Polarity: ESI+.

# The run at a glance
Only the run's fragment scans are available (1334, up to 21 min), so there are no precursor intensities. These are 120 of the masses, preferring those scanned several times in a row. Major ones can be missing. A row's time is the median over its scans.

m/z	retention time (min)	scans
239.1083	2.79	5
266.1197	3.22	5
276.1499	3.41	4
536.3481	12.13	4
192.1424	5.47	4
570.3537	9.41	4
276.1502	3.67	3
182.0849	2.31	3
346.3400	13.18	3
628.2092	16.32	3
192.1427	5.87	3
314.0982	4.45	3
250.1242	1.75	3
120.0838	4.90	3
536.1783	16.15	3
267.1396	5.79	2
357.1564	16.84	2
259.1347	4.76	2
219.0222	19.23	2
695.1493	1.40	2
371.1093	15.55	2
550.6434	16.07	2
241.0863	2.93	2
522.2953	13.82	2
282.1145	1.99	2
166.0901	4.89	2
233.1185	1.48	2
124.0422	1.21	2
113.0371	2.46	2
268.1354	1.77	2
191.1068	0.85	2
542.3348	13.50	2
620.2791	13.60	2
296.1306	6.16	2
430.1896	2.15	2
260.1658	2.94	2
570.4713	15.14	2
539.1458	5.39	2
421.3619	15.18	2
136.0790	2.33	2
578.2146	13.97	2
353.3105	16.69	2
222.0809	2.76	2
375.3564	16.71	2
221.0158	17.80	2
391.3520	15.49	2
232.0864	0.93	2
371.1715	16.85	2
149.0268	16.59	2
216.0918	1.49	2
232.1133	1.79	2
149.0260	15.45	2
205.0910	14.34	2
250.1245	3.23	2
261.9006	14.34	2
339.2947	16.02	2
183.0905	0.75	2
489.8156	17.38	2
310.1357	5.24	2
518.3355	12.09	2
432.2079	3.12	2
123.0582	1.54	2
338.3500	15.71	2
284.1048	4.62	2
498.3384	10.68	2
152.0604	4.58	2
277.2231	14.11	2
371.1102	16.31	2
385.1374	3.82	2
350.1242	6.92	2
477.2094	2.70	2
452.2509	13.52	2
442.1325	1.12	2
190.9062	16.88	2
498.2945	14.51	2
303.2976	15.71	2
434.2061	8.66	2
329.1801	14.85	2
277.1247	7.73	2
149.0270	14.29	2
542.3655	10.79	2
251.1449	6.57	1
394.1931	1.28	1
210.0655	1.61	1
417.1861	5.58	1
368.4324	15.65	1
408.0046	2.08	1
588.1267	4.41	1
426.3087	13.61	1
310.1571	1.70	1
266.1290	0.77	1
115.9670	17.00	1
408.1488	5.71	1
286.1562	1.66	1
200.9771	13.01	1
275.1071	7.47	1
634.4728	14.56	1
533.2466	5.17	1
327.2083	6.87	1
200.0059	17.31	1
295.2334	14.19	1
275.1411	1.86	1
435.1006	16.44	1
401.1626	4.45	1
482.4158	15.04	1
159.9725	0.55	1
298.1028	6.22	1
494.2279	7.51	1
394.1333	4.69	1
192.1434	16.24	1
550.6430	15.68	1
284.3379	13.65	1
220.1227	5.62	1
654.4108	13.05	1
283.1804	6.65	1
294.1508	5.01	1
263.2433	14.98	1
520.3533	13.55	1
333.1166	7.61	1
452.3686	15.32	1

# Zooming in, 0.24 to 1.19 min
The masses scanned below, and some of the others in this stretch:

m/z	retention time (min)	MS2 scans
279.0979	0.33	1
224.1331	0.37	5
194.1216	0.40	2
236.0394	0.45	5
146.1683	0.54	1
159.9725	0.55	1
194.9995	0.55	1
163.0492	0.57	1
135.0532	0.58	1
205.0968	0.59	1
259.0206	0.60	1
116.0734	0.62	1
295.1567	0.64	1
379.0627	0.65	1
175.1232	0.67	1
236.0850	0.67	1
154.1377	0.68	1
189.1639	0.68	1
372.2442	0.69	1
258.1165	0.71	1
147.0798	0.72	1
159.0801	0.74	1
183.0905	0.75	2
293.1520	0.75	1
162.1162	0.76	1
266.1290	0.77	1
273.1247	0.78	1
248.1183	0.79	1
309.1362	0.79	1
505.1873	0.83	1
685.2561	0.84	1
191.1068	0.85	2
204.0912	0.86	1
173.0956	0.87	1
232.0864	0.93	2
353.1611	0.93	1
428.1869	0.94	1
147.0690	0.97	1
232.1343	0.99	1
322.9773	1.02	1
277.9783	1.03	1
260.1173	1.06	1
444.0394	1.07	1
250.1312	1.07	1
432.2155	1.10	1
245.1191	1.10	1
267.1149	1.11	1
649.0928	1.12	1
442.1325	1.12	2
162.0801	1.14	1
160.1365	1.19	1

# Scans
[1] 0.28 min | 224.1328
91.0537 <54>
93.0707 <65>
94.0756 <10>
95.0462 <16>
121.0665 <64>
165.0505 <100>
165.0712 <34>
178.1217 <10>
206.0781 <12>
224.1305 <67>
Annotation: Ion formula C12H18NO3+; adduct and structure open. This scan alone may not settle the call.
Fragment ions: 91.0537 = C7H7+; 93.0707 = C7H9+; 121.0665 = C8H9O+; 178.1217 = C11H16NO+ (CH2O2 lost); 224.1305 = precursor

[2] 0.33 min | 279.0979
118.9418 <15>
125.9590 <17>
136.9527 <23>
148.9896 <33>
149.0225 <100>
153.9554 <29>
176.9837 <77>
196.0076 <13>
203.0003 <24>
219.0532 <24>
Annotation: Likely metal adduct ion.

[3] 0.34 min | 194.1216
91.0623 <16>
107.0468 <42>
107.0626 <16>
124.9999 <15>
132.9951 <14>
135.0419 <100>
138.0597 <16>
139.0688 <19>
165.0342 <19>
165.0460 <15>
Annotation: Tentative composition C11H16NO2+. This scan alone may not settle the call. Some main peaks are unassigned, so the spectrum may be mixed.

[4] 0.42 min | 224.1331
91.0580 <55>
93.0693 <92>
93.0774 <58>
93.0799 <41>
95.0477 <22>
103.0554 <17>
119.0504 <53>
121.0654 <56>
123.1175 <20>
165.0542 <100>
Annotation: Formula: undetermined. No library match.

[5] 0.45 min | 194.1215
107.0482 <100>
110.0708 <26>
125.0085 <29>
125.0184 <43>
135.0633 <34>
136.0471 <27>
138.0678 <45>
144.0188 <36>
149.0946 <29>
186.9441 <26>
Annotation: Tentative composition C11H16NO2+. This scan alone may not settle the call.

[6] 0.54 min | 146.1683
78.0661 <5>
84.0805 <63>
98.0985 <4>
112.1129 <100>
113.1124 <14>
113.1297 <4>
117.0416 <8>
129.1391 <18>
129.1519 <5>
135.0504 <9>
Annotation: Ion C7H20N3+, likely [M+H]+ of C7H19N3; structure open. Some main peaks are unassigned, so the spectrum may be mixed.

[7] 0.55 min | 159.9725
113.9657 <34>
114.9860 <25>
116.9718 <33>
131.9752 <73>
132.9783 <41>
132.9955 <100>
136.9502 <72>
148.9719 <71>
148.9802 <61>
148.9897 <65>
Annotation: Neutral losses: CO to 131.9752, CH2O2 to 113.9657. Formula: undetermined. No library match.

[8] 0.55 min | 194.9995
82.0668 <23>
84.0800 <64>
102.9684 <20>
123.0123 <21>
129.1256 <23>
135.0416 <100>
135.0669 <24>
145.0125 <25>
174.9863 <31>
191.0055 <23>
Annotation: Formula: undetermined. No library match.

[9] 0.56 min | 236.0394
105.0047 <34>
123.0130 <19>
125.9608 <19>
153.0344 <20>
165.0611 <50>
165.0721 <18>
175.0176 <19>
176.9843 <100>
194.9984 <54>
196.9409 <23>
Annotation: Formula: undetermined. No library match.

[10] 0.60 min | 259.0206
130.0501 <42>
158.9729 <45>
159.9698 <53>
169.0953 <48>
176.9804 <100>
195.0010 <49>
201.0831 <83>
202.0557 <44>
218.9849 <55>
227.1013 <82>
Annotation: Neutral losses: CH2O2 + H2O to 195.0010. Formula: undetermined. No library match.

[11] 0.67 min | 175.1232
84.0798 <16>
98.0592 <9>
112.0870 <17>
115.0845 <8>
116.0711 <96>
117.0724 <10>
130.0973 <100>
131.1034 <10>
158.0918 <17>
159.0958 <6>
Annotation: Formula: undetermined. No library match.

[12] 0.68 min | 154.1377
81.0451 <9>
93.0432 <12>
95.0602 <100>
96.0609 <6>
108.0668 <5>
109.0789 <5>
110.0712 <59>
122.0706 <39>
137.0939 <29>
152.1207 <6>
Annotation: Ion C8H16N3+, likely [M+H]+ of C8H15N3; structure open.
Fragment ions: 81.0451 = C4H5N2+ (C4H11N lost); 95.0602 = C5H7N2+ (C3H9N lost); 110.0712 = C5H8N3+ (C3H8 lost)

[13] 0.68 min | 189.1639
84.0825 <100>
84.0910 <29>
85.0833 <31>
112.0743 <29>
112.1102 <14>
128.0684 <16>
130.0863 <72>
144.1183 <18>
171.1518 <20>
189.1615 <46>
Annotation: Neutral losses: H2O to 171.1518. Formula: undetermined. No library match.

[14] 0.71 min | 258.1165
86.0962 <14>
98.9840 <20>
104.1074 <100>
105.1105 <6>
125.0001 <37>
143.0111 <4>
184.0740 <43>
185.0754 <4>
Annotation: By mass alone: 104.1074 C5H14NO+, 86.0962 C5H12N+. Possible markers: 104.1074 (choline). Formula: undetermined. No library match.

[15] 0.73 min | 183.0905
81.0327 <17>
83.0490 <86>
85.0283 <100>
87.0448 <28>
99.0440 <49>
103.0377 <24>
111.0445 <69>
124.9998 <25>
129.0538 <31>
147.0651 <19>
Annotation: Ranked ion formulas (unconfirmed): C7H11N4O2+ 0.52; C5H16N2O3P+ 0.24. The first would be C7H10N4O2 as [M+H]+. If C7H11N4O2+: peaks explained: 147.0651 C7H7N4+, 99.0440 C5H7O2+, 87.0448 C4H7O2+, 85.0283 C4H5O2+, 83.0490 C5H7O+, 81.0327 C5H5O+. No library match.

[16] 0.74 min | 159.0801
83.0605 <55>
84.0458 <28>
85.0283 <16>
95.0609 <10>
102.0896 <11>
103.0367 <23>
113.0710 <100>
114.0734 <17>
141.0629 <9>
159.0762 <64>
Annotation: Neutral losses: C2H5NO2 to 84.0458. Formula: undetermined. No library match.

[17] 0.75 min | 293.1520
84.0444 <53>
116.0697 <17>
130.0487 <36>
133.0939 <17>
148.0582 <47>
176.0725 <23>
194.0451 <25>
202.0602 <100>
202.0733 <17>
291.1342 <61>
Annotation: By mass alone: 116.0697 C5H10NO2+. Formula: undetermined. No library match.

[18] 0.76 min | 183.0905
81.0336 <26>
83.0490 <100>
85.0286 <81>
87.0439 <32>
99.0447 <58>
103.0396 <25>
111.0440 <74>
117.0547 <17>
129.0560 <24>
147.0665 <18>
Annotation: Neutral losses: 2 H2O to 147.0665, 3 H2O to 129.0560. Ranked ion formulas (unconfirmed): C5H16N2O3P+ 0.18. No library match.

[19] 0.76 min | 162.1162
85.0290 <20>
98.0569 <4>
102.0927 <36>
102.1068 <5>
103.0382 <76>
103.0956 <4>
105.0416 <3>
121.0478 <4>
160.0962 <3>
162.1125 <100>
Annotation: Neutral losses: C2H4O2 to 102.0927. Formula: undetermined. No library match.

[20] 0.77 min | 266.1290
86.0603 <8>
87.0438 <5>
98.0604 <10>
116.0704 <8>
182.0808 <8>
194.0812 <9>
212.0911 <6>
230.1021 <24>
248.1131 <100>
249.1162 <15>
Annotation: Ion C10H20NO7+, likely [M+H]+ of C10H19NO7; structure open.
Fragment ions: 86.0603 = C4H8NO+; 87.0438 = C4H7O2+; 98.0604 = C5H8NO+; 116.0704 = C5H10NO2+; 182.0808 = C9H12NO3+; 194.0812 = C10H12NO3+; 212.0911 = C10H14NO4+ (3 H2O lost); 230.1021 = C10H16NO5+ (2 H2O lost); 248.1131 = C10H18NO6+ (H2O lost)

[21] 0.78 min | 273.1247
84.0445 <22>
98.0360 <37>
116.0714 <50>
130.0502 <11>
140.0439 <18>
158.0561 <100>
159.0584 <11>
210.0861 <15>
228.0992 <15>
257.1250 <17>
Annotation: Neutral losses: CH3NO to 228.0992. By mass alone: 116.0714 C5H10NO2+. Formula: undetermined. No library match.

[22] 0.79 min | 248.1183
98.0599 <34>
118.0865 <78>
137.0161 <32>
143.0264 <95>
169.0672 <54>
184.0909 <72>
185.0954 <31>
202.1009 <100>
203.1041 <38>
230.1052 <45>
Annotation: Neutral losses: H2O to 230.1052. By mass alone: 118.0865 C5H12NO2+. Formula: undetermined. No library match.

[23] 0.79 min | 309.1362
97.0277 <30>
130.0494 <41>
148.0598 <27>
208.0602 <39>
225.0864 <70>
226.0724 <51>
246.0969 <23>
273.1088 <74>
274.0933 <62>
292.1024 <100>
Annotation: Formula: undetermined. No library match.

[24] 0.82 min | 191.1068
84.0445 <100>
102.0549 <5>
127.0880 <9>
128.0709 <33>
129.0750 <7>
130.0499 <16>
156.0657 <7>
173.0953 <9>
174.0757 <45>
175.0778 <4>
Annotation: Ion C7H15N2O4+, likely [M+H]+ of C7H14N2O4; structure open. Likely class: Carboxylic acids and derivatives.
Candidates for C7H14N2O4 [M+H]+, with the chance of each: n5-(2-hydroxyethyl)-l-glutamine, NC(CCC(=O)NCCO)C(=O)O 0.41; something else 0.59
Fragment ions: 84.0445 = C4H6NO+; 102.0549 = C4H8NO2+ (C3H7NO2 lost); 127.0880 = C6H11N2O+ (CH2O2 + H2O lost); 128.0709 = C6H10NO2+ (CH5NO2 lost); 130.0499 = C5H8NO3+ (C2H7NO lost); 156.0657 = C7H10NO3+ (H2O + NH3 lost); 174.0757 = C7H12NO4+ (NH3 lost)

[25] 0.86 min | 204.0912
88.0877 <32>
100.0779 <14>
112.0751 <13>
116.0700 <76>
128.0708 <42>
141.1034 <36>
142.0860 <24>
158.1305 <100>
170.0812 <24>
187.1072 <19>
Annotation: By mass alone: 88.0877 C3H10N3+. Formula: undetermined. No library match.

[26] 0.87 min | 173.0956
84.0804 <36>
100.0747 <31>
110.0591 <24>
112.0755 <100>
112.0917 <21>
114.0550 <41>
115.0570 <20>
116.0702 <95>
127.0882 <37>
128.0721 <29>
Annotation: Ion C7H13N2O3+, likely [M+H]+ of C7H12N2O3; structure open. This scan alone may not settle the call.
Fragment ions: 84.0804 = C5H10N+ (C2H3NO3 lost); 100.0747 = C5H10NO+ (C2H3NO2 lost); 110.0591 = C6H8NO+ (CH5NO2 lost); 112.0755 = C6H10NO+ (CH3NO2 lost); 114.0550 = C5H8NO2+ (C2H5NO lost); 116.0702 = C5H10NO2+ (C2H3NO lost); 127.0882 = C6H11N2O+ (CH2O2 lost); 128.0721 = C6H10NO2+ (CH3NO lost)

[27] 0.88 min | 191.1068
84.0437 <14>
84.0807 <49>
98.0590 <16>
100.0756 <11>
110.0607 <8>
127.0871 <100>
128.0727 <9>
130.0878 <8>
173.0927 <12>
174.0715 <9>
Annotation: By mass alone: 84.0807 C5H10N+. Possible markers: 84.0807 (lysine or pipecolate immonium). Formula: undetermined. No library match.

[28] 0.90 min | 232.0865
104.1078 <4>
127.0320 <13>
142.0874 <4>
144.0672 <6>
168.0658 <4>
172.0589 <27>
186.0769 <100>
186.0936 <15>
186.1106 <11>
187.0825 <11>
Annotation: Ion C9H14NO6+, likely [M+H]+ of C9H13NO6; structure open. Likely class: Carboxylic acids and derivatives. This scan alone may not settle the call.
Fragment ions: 144.0672 = C6H10NO3+ (C3H4O3 lost); 172.0589 = C7H10NO4+ (C2H4O2 lost); 186.0769 = C8H12NO4+ (CH2O2 lost)

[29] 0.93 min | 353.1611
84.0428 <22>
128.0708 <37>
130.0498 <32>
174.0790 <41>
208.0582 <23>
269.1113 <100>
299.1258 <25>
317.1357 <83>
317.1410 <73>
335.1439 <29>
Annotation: Neutral losses: 2 H2O to 317.1357, 3 H2O to 299.1258. Formula: undetermined. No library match.

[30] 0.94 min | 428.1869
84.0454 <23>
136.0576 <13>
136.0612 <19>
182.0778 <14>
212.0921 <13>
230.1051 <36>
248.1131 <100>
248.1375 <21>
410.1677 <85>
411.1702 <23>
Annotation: By mass alone: 84.0454 C4H6NO+. Possible markers: 84.0454 (glutamate or glutamine fragment). Formula: undetermined. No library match.

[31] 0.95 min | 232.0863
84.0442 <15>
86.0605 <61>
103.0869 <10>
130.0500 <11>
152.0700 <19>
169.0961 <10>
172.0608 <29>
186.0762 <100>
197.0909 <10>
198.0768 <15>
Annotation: Ion C9H14NO6+, likely [M+H]+ of C9H13NO6; structure open. Likely class: Carboxylic acids and derivatives.
Candidates for C9H13NO6 [M+H]+, with the chance of each: O=C(O)CC(C(=O)O)N1CCCC1C(=O)O 0.15; something else 0.85
Fragment ions: 84.0442 = C4H6NO+; 86.0605 = C4H8NO+; 130.0500 = C5H8NO3+; 152.0700 = C8H10NO2+ (CH4O4 lost); 172.0608 = C7H10NO4+ (C2H4O2 lost); 186.0762 = C8H12NO4+ (CH2O2 lost)

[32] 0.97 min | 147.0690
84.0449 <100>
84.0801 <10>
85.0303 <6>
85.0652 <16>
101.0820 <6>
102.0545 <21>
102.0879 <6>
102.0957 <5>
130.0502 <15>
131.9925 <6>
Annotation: By mass alone: 85.0303 C4H5O2+, 84.0801 C5H10N+. Formula: undetermined. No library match.

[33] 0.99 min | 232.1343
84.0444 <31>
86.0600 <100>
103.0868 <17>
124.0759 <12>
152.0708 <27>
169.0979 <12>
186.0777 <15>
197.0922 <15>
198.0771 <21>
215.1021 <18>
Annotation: By mass alone: 86.0600 C4H8NO+. Ranked ion formulas (unconfirmed): C14H18NO2+ 0.18. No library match.

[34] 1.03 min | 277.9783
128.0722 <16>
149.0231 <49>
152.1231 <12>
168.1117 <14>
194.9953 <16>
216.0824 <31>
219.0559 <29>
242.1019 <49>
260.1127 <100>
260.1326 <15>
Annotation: Formula: undetermined. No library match.

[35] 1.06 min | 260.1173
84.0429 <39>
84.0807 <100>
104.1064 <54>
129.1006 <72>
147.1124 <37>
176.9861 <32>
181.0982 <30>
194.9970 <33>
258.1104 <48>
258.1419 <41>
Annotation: By mass alone: 104.1064 C5H14NO+, 84.0807 C5H10N+. Possible markers: 104.1064 (choline), 84.0807 (lysine or pipecolate immonium). Formula: undetermined. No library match.

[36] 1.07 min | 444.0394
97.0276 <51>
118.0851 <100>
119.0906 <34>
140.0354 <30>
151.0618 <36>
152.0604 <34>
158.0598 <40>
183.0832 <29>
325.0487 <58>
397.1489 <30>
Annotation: By mass alone: 118.0851 C5H12NO2+. Ranked ion formulas (unconfirmed): C18H15NNaO9S+ 0.09. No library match.

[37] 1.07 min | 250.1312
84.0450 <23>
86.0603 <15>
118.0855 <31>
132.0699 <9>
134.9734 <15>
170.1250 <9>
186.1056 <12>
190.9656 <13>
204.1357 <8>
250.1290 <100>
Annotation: Neutral losses: C5H8O4 to 118.0855. By mass alone: 118.0855 C5H12NO2+, 86.0603 C4H8NO+, 84.0450 C4H6NO+. Possible markers: 84.0450 (glutamate or glutamine fragment). Formula: undetermined. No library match.

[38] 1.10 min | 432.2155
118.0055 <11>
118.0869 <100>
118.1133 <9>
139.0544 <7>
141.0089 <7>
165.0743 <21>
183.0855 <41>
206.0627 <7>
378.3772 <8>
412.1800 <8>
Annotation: By mass alone: 118.0869 C5H12NO2+. Ranked ion formulas (unconfirmed): C22H30N3O6+ 0.14. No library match.

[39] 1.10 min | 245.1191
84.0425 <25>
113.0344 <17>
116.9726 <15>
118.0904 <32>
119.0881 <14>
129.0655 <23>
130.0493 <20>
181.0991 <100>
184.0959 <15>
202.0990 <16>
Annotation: Formula: undetermined. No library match.

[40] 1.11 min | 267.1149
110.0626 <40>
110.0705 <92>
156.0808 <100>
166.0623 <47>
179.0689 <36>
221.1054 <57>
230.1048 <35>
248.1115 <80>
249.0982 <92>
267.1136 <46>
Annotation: Tentative composition C16H15N2O2+. This scan alone may not settle the call. Some main peaks are unassigned, so the spectrum may be mixed.

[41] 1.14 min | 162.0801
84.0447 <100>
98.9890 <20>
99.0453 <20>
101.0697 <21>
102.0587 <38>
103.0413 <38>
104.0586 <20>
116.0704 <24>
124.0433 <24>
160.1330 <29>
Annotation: Neutral losses: C2H4O2 to 102.0587. By mass alone: 101.0697 C4H9N2O+. Formula: undetermined. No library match.

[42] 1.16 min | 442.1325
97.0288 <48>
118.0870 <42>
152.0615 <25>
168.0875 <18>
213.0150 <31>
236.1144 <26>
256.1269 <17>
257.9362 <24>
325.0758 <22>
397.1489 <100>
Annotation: By mass alone: 118.0870 C5H12NO2+. Formula: undetermined. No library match.

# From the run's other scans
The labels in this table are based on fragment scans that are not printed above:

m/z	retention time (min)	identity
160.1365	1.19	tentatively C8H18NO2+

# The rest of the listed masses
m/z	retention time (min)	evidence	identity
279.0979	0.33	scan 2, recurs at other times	probably a metal adduct ion (perhaps background, or a peak's tail)
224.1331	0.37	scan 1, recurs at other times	probably C12H18NO3+ (perhaps background, or a peak's tail)
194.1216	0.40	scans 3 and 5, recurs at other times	tentatively C11H16NO2+ (the spectrum may be mixed) (perhaps background, or a peak's tail)
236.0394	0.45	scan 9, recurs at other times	unknown (perhaps background, or a peak's tail)
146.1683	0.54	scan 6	probably C7H19N3 [M+H]+ (the spectrum may be mixed)
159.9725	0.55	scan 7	unknown
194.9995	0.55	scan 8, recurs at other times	unknown (perhaps background, or a peak's tail)
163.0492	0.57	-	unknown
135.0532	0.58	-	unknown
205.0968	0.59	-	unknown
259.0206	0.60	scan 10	unknown
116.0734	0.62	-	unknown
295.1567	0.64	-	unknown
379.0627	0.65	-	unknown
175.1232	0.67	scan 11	unknown
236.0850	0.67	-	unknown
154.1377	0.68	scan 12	probably C8H15N3 [M+H]+
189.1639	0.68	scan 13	unknown
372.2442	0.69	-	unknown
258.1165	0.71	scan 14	unknown
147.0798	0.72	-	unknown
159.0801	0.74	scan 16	unknown
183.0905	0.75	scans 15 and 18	unknown
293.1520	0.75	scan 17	unknown
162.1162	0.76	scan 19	unknown
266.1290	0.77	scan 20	probably C10H19NO7 [M+H]+
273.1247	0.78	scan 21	unknown
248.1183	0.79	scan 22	unknown
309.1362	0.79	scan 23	unknown
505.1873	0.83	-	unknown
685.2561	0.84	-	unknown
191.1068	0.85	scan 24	probably C7H14N2O4 [M+H]+
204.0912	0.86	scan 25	unknown
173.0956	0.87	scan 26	probably C7H12N2O3 [M+H]+
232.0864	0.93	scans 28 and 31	probably C9H13NO6 [M+H]+
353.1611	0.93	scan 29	unknown
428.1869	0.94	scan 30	unknown
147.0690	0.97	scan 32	unknown
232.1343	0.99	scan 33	unknown
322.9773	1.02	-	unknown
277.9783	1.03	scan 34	unknown
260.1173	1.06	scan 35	unknown
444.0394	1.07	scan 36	unknown
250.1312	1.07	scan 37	unknown
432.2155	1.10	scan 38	unknown
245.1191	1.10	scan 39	unknown
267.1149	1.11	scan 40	tentatively C16H15N2O2+ (the spectrum may be mixed)
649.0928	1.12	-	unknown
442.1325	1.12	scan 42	unknown
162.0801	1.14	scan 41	unknown